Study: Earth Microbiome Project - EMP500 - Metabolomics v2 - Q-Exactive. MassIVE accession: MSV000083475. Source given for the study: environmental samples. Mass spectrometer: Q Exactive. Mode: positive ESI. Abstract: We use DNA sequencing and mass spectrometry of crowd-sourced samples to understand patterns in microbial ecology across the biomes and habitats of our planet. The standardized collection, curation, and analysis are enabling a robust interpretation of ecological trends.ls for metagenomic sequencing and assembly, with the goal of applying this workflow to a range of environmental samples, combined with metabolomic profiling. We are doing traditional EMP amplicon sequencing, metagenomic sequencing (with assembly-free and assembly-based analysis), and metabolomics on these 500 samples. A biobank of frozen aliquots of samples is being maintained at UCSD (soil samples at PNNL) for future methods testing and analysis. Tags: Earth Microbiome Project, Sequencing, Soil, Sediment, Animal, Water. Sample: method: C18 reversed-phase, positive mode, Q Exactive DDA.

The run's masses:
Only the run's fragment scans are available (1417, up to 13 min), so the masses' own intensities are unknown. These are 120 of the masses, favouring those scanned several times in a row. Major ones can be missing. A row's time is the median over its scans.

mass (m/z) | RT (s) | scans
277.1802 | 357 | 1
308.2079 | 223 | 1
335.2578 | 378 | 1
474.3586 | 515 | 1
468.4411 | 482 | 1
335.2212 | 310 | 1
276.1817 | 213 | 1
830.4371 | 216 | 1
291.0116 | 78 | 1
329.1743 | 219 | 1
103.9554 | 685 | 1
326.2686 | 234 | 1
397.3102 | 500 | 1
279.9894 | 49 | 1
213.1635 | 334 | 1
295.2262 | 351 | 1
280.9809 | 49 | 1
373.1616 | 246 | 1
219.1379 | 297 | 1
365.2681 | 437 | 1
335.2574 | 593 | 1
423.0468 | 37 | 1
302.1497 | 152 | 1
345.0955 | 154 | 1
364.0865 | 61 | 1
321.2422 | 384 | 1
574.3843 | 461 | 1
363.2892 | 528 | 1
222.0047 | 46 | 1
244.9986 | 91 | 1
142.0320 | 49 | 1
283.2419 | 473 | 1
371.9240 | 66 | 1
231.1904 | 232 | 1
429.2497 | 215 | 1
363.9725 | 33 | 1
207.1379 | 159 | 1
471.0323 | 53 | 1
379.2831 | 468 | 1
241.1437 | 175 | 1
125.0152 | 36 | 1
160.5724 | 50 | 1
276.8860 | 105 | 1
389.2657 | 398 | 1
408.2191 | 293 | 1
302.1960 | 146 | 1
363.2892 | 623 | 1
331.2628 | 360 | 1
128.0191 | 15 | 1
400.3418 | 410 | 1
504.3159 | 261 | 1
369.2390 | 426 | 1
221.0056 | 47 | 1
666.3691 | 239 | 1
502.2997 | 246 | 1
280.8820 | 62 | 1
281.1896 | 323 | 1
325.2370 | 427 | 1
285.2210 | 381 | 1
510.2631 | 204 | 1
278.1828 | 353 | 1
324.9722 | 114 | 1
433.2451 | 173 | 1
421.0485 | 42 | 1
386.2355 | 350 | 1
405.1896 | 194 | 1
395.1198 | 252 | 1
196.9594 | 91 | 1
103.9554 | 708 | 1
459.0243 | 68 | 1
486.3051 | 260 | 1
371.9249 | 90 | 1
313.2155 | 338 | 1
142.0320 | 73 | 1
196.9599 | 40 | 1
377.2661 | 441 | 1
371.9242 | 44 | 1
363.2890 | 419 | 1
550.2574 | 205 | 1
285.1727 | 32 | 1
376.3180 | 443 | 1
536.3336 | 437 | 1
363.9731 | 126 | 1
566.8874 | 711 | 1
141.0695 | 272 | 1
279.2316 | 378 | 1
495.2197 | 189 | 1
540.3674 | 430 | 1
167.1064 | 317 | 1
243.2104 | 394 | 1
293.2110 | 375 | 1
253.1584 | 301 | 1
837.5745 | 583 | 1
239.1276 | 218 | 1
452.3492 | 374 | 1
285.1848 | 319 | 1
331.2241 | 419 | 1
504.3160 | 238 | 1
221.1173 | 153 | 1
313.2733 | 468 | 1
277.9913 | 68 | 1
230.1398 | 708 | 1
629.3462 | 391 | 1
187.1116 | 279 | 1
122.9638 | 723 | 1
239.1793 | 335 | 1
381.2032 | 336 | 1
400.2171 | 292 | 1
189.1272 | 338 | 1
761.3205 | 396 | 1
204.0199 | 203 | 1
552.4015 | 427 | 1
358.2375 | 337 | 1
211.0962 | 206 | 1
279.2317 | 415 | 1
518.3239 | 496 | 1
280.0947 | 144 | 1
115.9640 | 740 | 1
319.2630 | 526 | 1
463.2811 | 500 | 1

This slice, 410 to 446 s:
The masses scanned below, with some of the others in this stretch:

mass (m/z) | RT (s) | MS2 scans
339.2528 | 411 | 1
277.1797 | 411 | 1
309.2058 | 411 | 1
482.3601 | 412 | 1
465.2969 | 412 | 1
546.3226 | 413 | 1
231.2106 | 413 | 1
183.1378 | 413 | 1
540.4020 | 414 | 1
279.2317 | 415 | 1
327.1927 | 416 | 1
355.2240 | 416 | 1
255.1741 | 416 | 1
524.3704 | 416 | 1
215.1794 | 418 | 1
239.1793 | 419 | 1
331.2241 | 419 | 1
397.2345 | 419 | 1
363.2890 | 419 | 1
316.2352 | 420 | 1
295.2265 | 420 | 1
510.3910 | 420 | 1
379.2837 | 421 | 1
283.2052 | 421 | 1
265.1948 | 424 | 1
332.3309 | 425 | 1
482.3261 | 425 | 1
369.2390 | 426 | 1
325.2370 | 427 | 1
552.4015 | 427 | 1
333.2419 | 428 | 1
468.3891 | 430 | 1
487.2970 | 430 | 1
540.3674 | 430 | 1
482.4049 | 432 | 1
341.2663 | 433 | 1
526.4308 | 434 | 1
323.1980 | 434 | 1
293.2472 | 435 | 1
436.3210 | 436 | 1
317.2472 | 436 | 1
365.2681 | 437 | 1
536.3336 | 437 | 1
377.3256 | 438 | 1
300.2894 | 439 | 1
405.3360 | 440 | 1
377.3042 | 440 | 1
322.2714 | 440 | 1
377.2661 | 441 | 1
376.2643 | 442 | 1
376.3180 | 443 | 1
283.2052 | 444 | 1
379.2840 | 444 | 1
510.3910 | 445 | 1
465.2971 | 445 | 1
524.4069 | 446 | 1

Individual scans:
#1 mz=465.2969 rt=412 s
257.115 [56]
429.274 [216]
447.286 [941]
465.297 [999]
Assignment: Tentative composition C28H42NaO4+. This ion alone may not settle the call.
Assigned peaks:
  257.115 C14H18NaO3+
  447.286 C28H40NaO3+ loss of H2O
  465.297 precursor

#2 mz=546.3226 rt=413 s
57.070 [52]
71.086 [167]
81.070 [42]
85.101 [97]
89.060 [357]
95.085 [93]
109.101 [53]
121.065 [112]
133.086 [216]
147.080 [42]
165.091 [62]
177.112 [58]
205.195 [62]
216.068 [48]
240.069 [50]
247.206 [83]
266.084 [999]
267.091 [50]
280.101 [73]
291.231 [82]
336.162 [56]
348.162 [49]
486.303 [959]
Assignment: By mass alone: 165.091 C10H13O2+, 133.086 C6H13O3+, 121.065 C8H9O+, 109.101 C8H13+, 95.085 C7H11+, 89.060 C4H9O2+, 85.101 C6H13+, 71.086 C5H11+, 57.070 C4H9+. Formula: undetermined. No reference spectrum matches.

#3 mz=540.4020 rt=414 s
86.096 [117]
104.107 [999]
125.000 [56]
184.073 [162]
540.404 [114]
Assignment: The ion is C27H59NO7P+. Likely class: Glycerophospholipids.
Assigned peaks:
  86.096 C5H12N+
  104.107 C5H14NO+
  125.000 C2H6O4P+
  184.073 C5H15NO4P+
  540.404 precursor

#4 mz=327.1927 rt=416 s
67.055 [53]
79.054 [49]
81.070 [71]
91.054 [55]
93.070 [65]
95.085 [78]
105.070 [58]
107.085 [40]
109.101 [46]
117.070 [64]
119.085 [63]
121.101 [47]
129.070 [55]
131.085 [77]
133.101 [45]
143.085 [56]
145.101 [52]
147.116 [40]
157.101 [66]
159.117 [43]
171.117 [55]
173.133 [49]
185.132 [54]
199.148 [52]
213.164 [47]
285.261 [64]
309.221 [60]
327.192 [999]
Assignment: C19H28NaO3+; most likely C19H28O3 as [M+Na]+. No structure assigned.
Assigned peaks:
  67.055 C5H7+
  79.054 C6H7+
  81.070 C6H9+
  91.054 C7H7+
  93.070 C7H9+
  95.085 C7H11+
  105.070 C8H9+
  107.085 C8H11+
  109.101 C8H13+
  117.070 C9H9+
  119.085 C9H11+
  121.101 C9H13+
  129.070 C10H9+
  131.085 C10H11+
  133.101 C10H13+
  143.085 C11H11+
  145.101 C11H13+
  147.116 C11H15+
  157.101 C12H13+
  159.117 C12H15+
  171.117 C13H15+
  173.133 C13H17+
  185.132 C14H17+
  199.148 C15H19+
  213.164 C16H21+
  327.192 precursor
Candidates for C19H28O3 [M+Na]+, with the chance of each:
  6beta-hydroxytestosterone, CC12CCC(=O)C=C1C(O)CC1C2CCC2(C)C(O)CCC12, p=11%
  11beta,17beta-dihydroxyandrost-4-ene-3-one, CC12CCC(=O)C=C1CCC1C2C(O)CC2(C)C(O)CCC12, p=6%
  15-Hydroxytestosterone, CC12CCC(=O)C=C1CCC1C2CCC2(C)C(O)CC(O)C12, p=4%
  other, p=79%

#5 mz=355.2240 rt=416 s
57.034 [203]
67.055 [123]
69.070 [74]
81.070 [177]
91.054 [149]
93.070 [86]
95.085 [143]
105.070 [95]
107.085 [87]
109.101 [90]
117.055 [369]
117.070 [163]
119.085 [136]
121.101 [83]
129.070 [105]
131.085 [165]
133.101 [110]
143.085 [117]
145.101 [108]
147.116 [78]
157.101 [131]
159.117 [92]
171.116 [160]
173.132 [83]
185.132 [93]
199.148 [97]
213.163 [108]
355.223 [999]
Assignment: Tentative composition C21H32NaO3+.
Assigned peaks:
  57.034 C3H5O+
  67.055 C5H7+
  69.070 C5H9+
  81.070 C6H9+
  91.054 C7H7+
  93.070 C7H9+
  95.085 C7H11+
  105.070 C8H9+
  107.085 C8H11+
  109.101 C8H13+
  117.055 C5H9O3+
  117.070 C9H9+
  119.085 C9H11+
  121.101 C9H13+
  129.070 C10H9+
  131.085 C10H11+
  133.101 C10H13+
  143.085 C11H11+
  145.101 C11H13+
  147.116 C11H15+
  157.101 C12H13+
  159.117 C12H15+
  171.116 C13H15+
  173.132 C13H17+
  185.132 C14H17+
  199.148 C15H19+
  213.163 C16H21+
  355.223 precursor

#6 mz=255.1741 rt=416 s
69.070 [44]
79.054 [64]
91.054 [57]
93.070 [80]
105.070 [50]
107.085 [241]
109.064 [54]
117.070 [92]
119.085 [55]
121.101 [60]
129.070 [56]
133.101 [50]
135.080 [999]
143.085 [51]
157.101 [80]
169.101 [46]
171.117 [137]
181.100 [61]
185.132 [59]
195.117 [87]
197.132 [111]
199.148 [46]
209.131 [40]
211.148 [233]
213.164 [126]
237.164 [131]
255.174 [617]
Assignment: The ion is C18H23O+.
Assigned peaks:
  69.070 C5H9+
  79.054 C6H7+
  91.054 C7H7+
  93.070 C7H9+
  105.070 C8H9+
  107.085 C8H11+
  109.064 C7H9O+
  117.070 C9H9+
  119.085 C9H11+
  121.101 C9H13+
  129.070 C10H9+
  133.101 C10H13+
  135.080 C9H11O+
  143.085 C11H11+
  157.101 C12H13+ loss of C6H10O
  169.101 C13H13+ loss of C5H10O
  171.117 C13H15+ loss of C5H8O
  181.100 C14H13+ loss of C4H10O
  185.132 C14H17+ loss of C4H6O
  195.117 C15H15+ loss of C3H8O
  197.132 C15H17+ loss of C3H6O
  199.148 C15H19+ loss of C3H4O
  209.131 C16H17+ loss of C2H6O
  211.148 C16H19+ loss of C2H4O
  213.164 C16H21+ loss of C2H2O
  237.164 C18H21+ loss of H2O
  255.174 precursor

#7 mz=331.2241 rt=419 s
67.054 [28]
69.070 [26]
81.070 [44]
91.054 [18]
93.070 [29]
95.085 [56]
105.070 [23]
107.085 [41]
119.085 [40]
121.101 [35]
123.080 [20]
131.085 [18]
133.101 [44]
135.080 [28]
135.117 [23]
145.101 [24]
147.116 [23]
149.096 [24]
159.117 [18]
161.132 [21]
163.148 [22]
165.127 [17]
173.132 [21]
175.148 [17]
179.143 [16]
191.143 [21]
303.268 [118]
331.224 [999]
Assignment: The ion is C19H32NaO3+. This ion alone may not settle the call.
Assigned peaks:
  67.054 C5H7+
  69.070 C5H9+
  81.070 C6H9+
  91.054 C7H7+
  93.070 C7H9+
  95.085 C7H11+
  105.070 C8H9+
  107.085 C8H11+
  119.085 C9H11+
  121.101 C9H13+
  123.080 C8H11O+
  131.085 C10H11+
  133.101 C10H13+
  135.080 C9H11O+
  135.117 C10H15+
  145.101 C11H13+
  147.116 C11H15+
  149.096 C10H13O+
  159.117 C12H15+
  161.132 C12H17+
  163.148 C12H19+
  165.127 C11H17O+
  173.132 C13H17+
  175.148 C13H19+
  179.143 C12H19O+
  191.143 C13H19O+
  331.224 precursor

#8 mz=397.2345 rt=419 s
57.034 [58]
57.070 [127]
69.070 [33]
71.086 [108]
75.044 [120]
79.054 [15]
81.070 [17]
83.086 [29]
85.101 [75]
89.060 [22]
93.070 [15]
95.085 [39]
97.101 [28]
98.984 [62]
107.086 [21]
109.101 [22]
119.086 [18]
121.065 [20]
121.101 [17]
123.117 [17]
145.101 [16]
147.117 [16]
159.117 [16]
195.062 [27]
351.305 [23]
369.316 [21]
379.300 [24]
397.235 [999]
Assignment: Tentative composition C23H34NaO4+. This ion alone may not settle the call.
Assigned peaks:
  57.034 C3H5O+
  57.070 C4H9+
  69.070 C5H9+
  71.086 C5H11+
  75.044 C3H7O2+
  79.054 C6H7+
  81.070 C6H9+
  83.086 C6H11+
  85.101 C6H13+
  93.070 C7H9+
  95.085 C7H11+
  97.101 C7H13+
  107.086 C8H11+
  109.101 C8H13+
  119.086 C9H11+
  121.065 C8H9O+
  121.101 C9H13+
  123.117 C9H15+
  145.101 C11H13+
  147.117 C11H15+
  159.117 C12H15+
  195.062 C8H12NaO4+
  397.235 precursor

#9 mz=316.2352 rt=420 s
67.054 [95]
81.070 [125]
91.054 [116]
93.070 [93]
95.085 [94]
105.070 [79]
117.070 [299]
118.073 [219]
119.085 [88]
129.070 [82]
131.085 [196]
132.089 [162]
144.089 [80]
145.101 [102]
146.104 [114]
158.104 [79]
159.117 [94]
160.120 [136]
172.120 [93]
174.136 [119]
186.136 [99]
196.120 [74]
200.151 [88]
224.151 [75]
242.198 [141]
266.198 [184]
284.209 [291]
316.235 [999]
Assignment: The ion is C21H31O2+. What was isolated is the M+1 isotope of that ion.

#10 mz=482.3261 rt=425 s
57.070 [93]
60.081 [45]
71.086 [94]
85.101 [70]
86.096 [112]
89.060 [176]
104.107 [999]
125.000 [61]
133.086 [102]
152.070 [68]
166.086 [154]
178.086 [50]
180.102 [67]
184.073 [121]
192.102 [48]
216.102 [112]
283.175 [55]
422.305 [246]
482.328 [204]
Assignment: Tentative composition C30H44NO4+. This scan alone may not settle the call.
Assigned peaks:
  57.070 C4H9+
  60.081 C3H10N+
  71.086 C5H11+
  85.101 C6H13+
  86.096 C5H12N+
  104.107 C5H14NO+
  152.070 C8H10NO2+
  166.086 C9H12NO2+
  178.086 C10H12NO2+
  180.102 C10H14NO2+
  192.102 C11H14NO2+
  216.102 C13H14NO2+
  422.305 C28H40NO2+ loss of C2H4O2
  482.328 precursor

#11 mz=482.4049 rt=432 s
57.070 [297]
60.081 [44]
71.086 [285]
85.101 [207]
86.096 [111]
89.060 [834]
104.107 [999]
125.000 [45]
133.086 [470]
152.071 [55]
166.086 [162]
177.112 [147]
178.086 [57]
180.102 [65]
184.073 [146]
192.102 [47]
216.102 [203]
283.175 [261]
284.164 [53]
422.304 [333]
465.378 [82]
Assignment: Tentative composition C25H56NO7+.
Assigned peaks:
  57.070 C4H9+
  71.086 C5H11+
  85.101 C6H13+
  152.071 C8H10NO2+
  166.086 C9H12NO2+
  180.102 C10H14NO2+
  283.175 C12H27O7+
  465.378 C25H53O7+ loss of NH3

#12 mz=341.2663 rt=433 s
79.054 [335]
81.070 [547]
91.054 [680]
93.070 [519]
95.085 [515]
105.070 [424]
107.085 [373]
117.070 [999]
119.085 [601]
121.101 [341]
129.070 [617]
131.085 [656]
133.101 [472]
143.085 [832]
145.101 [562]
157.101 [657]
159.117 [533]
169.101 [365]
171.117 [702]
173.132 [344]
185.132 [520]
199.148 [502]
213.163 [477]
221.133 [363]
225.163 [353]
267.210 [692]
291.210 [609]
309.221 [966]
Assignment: The ion is C18H38NaO4+. This ion alone may not settle the call.

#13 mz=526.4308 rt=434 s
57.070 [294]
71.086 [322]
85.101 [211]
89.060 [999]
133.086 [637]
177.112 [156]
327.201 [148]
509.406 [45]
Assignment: [M+NH4]+ of C27H56O8; a weak lead is CCCCCCCCCCCCCOCCOCCOCCOCCOCCOCCOCCO or something close to it. Likely class: Organooxygen compounds.
Assigned peaks:
  57.070 C4H9+
  71.086 C5H11+
  85.101 C6H13+
  327.201 C14H31O8+

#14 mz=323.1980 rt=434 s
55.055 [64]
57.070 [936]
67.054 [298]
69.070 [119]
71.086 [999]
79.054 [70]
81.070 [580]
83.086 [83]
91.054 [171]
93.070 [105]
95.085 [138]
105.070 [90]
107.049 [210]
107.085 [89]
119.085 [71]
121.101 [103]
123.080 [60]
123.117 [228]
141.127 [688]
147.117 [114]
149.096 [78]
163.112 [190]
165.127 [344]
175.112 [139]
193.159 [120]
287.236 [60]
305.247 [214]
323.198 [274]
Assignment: Tentative composition C20H28NaO2+.
Assigned peaks:
  55.055 C4H7+
  57.070 C4H9+
  67.054 C5H7+
  69.070 C5H9+
  71.086 C5H11+
  79.054 C6H7+
  81.070 C6H9+
  83.086 C6H11+
  91.054 C7H7+
  93.070 C7H9+
  95.085 C7H11+
  105.070 C8H9+
  107.049 C7H7O+
  107.085 C8H11+
  119.085 C9H11+
  121.101 C9H13+
  123.080 C8H11O+
  123.117 C9H15+
  141.127 C9H17O+
  147.117 C11H15+
  149.096 C10H13O+
  163.112 C11H15O+
  165.127 C11H17O+
  175.112 C12H15O+
  193.159 C13H21O+
  323.198 precursor

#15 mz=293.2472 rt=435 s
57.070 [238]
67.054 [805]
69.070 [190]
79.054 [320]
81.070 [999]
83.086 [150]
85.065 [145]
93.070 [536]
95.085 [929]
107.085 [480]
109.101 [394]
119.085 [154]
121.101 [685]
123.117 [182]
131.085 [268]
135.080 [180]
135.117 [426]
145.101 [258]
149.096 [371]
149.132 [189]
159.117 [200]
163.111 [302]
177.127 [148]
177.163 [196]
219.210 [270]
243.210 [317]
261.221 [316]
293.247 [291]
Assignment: Tentatively the lipid FA 18:3 methyl ester (C19H32O2, [M+H]+).
Assigned peaks:
  57.070 C4H9+
  67.054 C5H7+
  69.070 C5H9+
  79.054 C6H7+
  81.070 C6H9+
  83.086 C6H11+
  85.065 C5H9O+
  93.070 C7H9+
  95.085 C7H11+
  107.085 C8H11+
  109.101 C8H13+
  119.085 C9H11+
  121.101 C9H13+
  123.117 C9H15+
  131.085 C10H11+
  135.080 C9H11O+
  135.117 C10H15+
  145.101 C11H13+
  149.096 C10H13O+
  149.132 C11H17+
  159.117 C12H15+
  163.111 C11H15O+
  177.127 C12H17O+
  177.163 C13H21+
  219.210 C16H27+ loss of C3H6O2
  243.210 C18H27+
  261.221 C18H29O+ loss of CH4O
  293.247 precursor

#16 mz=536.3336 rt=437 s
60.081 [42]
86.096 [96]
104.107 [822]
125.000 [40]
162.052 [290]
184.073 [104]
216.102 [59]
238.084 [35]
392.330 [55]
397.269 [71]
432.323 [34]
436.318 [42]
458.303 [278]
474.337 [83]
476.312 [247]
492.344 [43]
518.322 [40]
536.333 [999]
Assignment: Tentative composition C26H51NO8P+. Likely class: Glycerophospholipids.
Assigned peaks:
  60.081 C3H10N+
  86.096 C5H12N+
  104.107 C5H14NO+
  125.000 C2H6O4P+
  184.073 C5H15NO4P+
  216.102 C13H14NO2+
  238.084 C8H17NO5P+
  432.323 C23H47NO4P+
  436.318 C22H47NO5P+
  458.303 C24H45NO5P+ loss of C2H6O3
  476.312 C24H47NO6P+ loss of C2H4O2
  492.344 C25H51NO6P+ loss of CO2
  536.333 precursor

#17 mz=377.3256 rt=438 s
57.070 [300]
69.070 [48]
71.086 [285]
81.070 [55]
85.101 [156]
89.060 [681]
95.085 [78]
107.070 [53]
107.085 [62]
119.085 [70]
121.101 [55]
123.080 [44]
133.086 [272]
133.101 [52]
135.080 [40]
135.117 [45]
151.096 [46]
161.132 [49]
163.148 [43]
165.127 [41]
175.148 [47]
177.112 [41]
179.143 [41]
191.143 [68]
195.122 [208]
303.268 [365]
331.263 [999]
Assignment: The ion is C21H45O5+. This scan alone may not settle the call.
Assigned peaks:
  57.070 C4H9+
  69.070 C5H9+
  71.086 C5H11+
  81.070 C6H9+
  85.101 C6H13+
  95.085 C7H11+
  107.070 C4H11O3+
  107.085 C8H11+
  119.085 C9H11+
  121.101 C9H13+
  123.080 C8H11O+
  133.101 C10H13+
  135.080 C9H11O+
  135.117 C10H15+
  151.096 C6H15O4+
  161.132 C12H17+
  163.148 C12H19+
  165.127 C11H17O+
  175.148 C13H19+
  179.143 C12H19O+
  191.143 C13H19O+
  195.122 C8H19O5+

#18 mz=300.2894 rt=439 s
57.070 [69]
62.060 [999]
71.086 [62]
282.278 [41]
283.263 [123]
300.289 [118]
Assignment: Putatively Palmitoylethanolamide (C18H37NO2, [M+H]+): CCCCCCCCCCCCCCCC(=O)NCCO Chain isomers are possible.
Assigned peaks:
  57.070 C4H9+
  62.060 C2H8NO+
  71.086 C5H11+
  282.278 C18H36NO+ loss of H2O
  283.263 C18H35O2+ loss of NH3
  300.289 precursor

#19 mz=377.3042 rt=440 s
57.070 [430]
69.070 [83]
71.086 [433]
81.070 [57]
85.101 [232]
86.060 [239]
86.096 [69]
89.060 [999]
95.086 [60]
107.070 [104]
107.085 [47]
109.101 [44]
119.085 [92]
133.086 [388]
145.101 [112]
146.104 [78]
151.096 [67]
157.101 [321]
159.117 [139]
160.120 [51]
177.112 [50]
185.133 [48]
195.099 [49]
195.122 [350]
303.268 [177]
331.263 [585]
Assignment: Tentative composition C24H41O3+. This ion alone may not settle the call.
Assigned peaks:
  57.070 C4H9+
  69.070 C5H9+
  71.086 C5H11+
  81.070 C6H9+
  85.101 C6H13+
  95.086 C7H11+
  107.070 C4H11O3+
  107.085 C8H11+
  109.101 C8H13+
  119.085 C9H11+
  145.101 C11H13+
  157.101 C12H13+
  159.117 C12H15+
  185.133 C14H17+
  303.268 C21H35O+ loss of C3H6O2
  331.263 C22H35O2+ loss of C2H6O

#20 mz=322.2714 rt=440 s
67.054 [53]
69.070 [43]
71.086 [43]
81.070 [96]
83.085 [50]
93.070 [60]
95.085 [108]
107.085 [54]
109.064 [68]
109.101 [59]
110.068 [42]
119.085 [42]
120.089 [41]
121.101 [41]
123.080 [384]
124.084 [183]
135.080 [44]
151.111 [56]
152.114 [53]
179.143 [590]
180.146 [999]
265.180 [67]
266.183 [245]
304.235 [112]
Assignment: Appears at about the same time as scan 18, and the two masses fit one molecule, C18H37NO2, as [M+H]+ there and [M+Na]+ here. So this ion is probably C18H37NNaO2+.

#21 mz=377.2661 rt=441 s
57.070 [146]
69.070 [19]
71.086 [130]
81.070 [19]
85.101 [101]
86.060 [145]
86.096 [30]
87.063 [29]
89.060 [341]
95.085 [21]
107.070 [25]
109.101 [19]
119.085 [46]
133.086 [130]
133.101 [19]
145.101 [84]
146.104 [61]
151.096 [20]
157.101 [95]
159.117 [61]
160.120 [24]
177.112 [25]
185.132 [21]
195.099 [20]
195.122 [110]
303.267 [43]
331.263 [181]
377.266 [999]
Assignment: Probably MG 18:2, C21H38O4, as [M+Na]+. This ion alone may not settle the call.
Assigned peaks:
  57.070 C4H9+
  69.070 C5H9+
  71.086 C5H11+
  81.070 C6H9+
  85.101 C6H13+
  95.085 C7H11+
  107.070 C4H11O3+
  109.101 C8H13+
  119.085 C9H11+
  133.101 C10H13+
  145.101 C11H13+
  151.096 C6H15O4+
  157.101 C12H13+
  159.117 C12H15+
  185.132 C14H17+
  195.099 C9H16NaO3+
  303.267 C21H35O+
  377.266 precursor

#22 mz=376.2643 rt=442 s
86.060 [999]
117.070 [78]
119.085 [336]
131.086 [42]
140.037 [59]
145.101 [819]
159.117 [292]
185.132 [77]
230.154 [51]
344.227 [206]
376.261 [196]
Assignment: Tentative composition C26H34NO+.
Assigned peaks:
  86.060 C4H8NO+
  117.070 C9H9+
  119.085 C9H11+
  131.086 C10H11+
  145.101 C11H13+
  159.117 C12H15+
  185.132 C14H17+
  230.154 C15H20NO+
  376.261 precursor

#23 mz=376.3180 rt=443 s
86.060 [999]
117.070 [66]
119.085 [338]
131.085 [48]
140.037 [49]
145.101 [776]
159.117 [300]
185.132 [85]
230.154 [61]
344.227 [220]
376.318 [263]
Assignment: By mass alone: 159.117 C12H15+, 145.101 C11H13+, 119.085 C9H11+, 117.070 C9H9+, 86.060 C4H8NO+. Formula: undetermined. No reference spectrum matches.

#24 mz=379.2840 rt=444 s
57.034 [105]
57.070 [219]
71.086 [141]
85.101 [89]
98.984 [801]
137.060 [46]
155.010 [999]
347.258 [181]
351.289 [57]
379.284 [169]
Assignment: The ion is C23H39O4+. This scan alone may not settle the call. Much of the strong signal is not assigned to this ion.

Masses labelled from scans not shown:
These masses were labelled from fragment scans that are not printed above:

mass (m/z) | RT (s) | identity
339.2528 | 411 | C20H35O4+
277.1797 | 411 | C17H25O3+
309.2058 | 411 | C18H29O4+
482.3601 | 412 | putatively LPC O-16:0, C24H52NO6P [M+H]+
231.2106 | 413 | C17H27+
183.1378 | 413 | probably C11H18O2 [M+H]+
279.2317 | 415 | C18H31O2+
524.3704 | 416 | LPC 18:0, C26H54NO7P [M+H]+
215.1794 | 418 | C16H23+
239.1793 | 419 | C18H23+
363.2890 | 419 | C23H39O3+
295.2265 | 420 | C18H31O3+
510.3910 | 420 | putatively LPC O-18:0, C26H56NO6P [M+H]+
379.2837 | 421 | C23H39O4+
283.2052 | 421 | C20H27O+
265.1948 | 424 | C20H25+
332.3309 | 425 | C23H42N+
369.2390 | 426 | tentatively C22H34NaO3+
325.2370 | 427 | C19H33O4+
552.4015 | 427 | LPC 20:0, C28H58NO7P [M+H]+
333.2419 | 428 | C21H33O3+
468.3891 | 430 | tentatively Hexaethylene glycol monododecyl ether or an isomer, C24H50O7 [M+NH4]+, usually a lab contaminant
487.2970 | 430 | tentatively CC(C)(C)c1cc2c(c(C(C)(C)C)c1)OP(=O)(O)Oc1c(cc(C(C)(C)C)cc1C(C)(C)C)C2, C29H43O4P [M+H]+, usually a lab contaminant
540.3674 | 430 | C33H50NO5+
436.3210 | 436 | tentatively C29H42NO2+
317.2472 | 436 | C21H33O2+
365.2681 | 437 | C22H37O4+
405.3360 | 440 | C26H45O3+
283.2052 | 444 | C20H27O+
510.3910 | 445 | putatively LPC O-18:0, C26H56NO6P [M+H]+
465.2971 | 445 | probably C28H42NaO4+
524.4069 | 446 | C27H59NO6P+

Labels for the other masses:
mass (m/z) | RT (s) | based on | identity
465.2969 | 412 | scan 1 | tentatively C28H42NaO4+
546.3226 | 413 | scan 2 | unknown
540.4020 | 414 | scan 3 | C27H59NO7P+
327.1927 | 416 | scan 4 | probably C19H28O3 [M+Na]+
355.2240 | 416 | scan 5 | tentatively C21H32NaO3+
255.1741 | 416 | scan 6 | C18H23O+
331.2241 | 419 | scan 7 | probably C19H32NaO3+
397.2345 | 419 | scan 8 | tentatively C23H34NaO4+
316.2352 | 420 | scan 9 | perhaps an isotope peak of C21H31O2+
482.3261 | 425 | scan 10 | tentatively C30H44NO4+
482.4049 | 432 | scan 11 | tentatively C25H56NO7+
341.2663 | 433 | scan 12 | probably C18H38NaO4+
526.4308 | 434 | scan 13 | tentatively CCCCCCCCCCCCCOCCOCCOCCOCCOCCOCCOCCO or an isomer, C27H56O8 [M+NH4]+, usually a lab contaminant
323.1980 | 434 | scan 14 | tentatively C20H28NaO2+
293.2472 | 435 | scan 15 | tentatively FA 18:3 methyl ester, C19H32O2 [M+H]+
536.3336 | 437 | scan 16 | tentatively C26H51NO8P+
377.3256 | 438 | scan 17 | probably C21H45O5+
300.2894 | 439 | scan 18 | putatively Palmitoylethanolamide or an isomer, C18H37NO2 [M+H]+
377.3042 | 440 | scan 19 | tentatively C24H41O3+
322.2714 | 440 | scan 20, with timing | probably [M+Na]+ of the molecule that gives 300.2894 (putatively Palmitoylethanolamide or an isomer)
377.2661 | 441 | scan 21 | likely MG 18:2, C21H38O4 [M+Na]+
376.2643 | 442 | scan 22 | tentatively C26H34NO+
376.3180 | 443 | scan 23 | unknown
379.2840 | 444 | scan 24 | probably C23H39O4+ (the spectrum may be mixed)

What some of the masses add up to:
- At 439 s, 2 masses probably come from one molecule, putatively Palmitoylethanolamide or an isomer (C18H37NO2): 300.2894 [M+H]+ and 322.2714 [M+Na]+.